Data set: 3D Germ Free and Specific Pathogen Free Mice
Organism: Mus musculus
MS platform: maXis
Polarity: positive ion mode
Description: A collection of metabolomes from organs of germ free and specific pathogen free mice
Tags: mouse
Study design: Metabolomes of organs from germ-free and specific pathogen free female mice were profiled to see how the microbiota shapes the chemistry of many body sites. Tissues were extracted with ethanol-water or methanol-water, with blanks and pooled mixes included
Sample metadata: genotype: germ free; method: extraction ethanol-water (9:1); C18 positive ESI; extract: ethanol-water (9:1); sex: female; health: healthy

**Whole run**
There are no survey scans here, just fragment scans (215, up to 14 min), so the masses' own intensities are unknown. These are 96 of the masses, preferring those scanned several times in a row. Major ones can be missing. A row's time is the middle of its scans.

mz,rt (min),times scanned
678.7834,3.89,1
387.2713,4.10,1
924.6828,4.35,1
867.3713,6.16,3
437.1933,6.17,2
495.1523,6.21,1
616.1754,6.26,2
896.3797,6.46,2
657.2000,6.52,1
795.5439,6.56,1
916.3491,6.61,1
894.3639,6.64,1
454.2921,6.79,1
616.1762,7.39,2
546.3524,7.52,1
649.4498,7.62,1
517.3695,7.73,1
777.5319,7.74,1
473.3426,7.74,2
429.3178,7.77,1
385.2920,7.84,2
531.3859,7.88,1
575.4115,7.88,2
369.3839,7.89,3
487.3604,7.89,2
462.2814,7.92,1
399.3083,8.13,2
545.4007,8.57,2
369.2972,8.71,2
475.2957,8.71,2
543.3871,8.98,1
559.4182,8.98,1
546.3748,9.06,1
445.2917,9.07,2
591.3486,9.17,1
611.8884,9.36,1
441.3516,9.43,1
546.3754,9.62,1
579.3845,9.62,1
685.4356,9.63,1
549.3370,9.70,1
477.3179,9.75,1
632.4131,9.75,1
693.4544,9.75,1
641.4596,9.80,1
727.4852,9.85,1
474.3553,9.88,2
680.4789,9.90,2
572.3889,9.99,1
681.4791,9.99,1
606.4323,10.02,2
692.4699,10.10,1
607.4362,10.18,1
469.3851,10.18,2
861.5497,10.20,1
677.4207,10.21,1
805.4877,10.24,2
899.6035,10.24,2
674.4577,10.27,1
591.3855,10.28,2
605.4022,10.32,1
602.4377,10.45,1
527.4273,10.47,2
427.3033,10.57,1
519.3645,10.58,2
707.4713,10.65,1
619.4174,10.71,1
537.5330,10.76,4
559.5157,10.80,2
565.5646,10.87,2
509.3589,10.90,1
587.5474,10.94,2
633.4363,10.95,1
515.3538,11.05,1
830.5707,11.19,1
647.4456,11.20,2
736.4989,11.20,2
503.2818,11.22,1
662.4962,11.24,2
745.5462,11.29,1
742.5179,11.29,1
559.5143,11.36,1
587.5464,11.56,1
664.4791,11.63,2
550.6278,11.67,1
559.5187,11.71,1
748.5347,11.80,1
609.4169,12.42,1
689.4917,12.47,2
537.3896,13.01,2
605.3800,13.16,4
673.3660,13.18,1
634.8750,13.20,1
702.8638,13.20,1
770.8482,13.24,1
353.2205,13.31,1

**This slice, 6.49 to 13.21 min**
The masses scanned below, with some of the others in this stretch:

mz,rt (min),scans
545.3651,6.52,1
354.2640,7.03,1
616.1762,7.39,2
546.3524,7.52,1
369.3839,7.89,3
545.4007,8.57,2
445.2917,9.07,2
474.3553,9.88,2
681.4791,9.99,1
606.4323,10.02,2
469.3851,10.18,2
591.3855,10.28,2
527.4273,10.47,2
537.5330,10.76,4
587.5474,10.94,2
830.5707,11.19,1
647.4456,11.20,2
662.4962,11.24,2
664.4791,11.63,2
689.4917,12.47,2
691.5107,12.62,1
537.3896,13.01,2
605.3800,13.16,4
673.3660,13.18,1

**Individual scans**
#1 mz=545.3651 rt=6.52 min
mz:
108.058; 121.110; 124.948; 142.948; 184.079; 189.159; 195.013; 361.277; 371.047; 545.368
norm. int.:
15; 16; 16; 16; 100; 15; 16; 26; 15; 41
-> Best ion formula, uncertain: C26H55N2NaO6P+. This ion alone may not settle the call.

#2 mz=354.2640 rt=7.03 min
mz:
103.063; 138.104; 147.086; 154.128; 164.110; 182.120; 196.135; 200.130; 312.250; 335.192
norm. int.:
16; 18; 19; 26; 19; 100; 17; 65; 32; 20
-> Best ion formula, uncertain: C20H36NO4+. Some main peaks are unassigned, so the spectrum may be mixed.

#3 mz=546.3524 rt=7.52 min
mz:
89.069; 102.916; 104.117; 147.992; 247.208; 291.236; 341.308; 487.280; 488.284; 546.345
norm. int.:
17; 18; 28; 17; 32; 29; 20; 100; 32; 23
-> Tentatively the lipid LPC 18:0 or its isomer PC O-18:0 (C26H54NO7P, [M+Na]+).

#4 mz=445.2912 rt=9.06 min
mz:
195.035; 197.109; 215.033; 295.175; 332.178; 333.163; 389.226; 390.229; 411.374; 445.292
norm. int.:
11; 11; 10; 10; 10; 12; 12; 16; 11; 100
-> Best ion formula, uncertain: C25H42NaO5+. This ion alone may not settle the call.

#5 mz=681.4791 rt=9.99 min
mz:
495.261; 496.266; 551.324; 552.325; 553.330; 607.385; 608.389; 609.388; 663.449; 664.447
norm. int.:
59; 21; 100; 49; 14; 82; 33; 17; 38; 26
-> Best ion formula, uncertain: C42H67NO4P+. The selected precursor is its M+1 isotope peak.

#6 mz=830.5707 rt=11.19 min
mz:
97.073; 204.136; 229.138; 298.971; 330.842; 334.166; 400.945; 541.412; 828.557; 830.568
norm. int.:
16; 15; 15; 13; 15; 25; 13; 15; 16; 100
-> Best ion formula, uncertain: C46H82NNaO8P+. This scan alone may not settle the call.

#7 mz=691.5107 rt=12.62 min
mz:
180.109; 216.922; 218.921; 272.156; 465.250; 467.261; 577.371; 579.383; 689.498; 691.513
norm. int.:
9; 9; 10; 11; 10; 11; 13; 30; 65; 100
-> Formula candidates: C36H71N2O10+, score 0.08. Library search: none.

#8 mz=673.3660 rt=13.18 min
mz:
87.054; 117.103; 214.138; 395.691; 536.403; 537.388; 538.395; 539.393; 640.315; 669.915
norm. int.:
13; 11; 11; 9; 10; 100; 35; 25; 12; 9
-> By mass alone: 117.103 C5H13N2O+. No formula scored well. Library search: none.

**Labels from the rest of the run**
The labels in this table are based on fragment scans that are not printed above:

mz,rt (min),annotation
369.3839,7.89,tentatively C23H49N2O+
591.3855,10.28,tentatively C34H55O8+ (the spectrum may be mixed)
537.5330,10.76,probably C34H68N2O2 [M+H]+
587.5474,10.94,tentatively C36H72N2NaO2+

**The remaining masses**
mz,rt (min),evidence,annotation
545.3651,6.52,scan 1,tentatively C26H55N2NaO6P+
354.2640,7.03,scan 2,tentatively C20H36NO4+ (the spectrum may be mixed)
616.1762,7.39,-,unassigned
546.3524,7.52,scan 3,"tentatively LPC 18:0 or its isomer PC O-18:0, C26H54NO7P [M+Na]+"
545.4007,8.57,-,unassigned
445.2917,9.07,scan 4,tentatively C25H42NaO5+
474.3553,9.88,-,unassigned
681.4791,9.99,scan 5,perhaps an isotope peak of C42H67NO4P+
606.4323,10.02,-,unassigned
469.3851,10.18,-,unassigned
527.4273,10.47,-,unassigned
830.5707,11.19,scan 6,tentatively C46H82NNaO8P+
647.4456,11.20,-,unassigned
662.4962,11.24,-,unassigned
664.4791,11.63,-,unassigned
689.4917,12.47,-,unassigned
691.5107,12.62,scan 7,unassigned
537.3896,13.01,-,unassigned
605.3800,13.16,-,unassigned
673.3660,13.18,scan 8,unassigned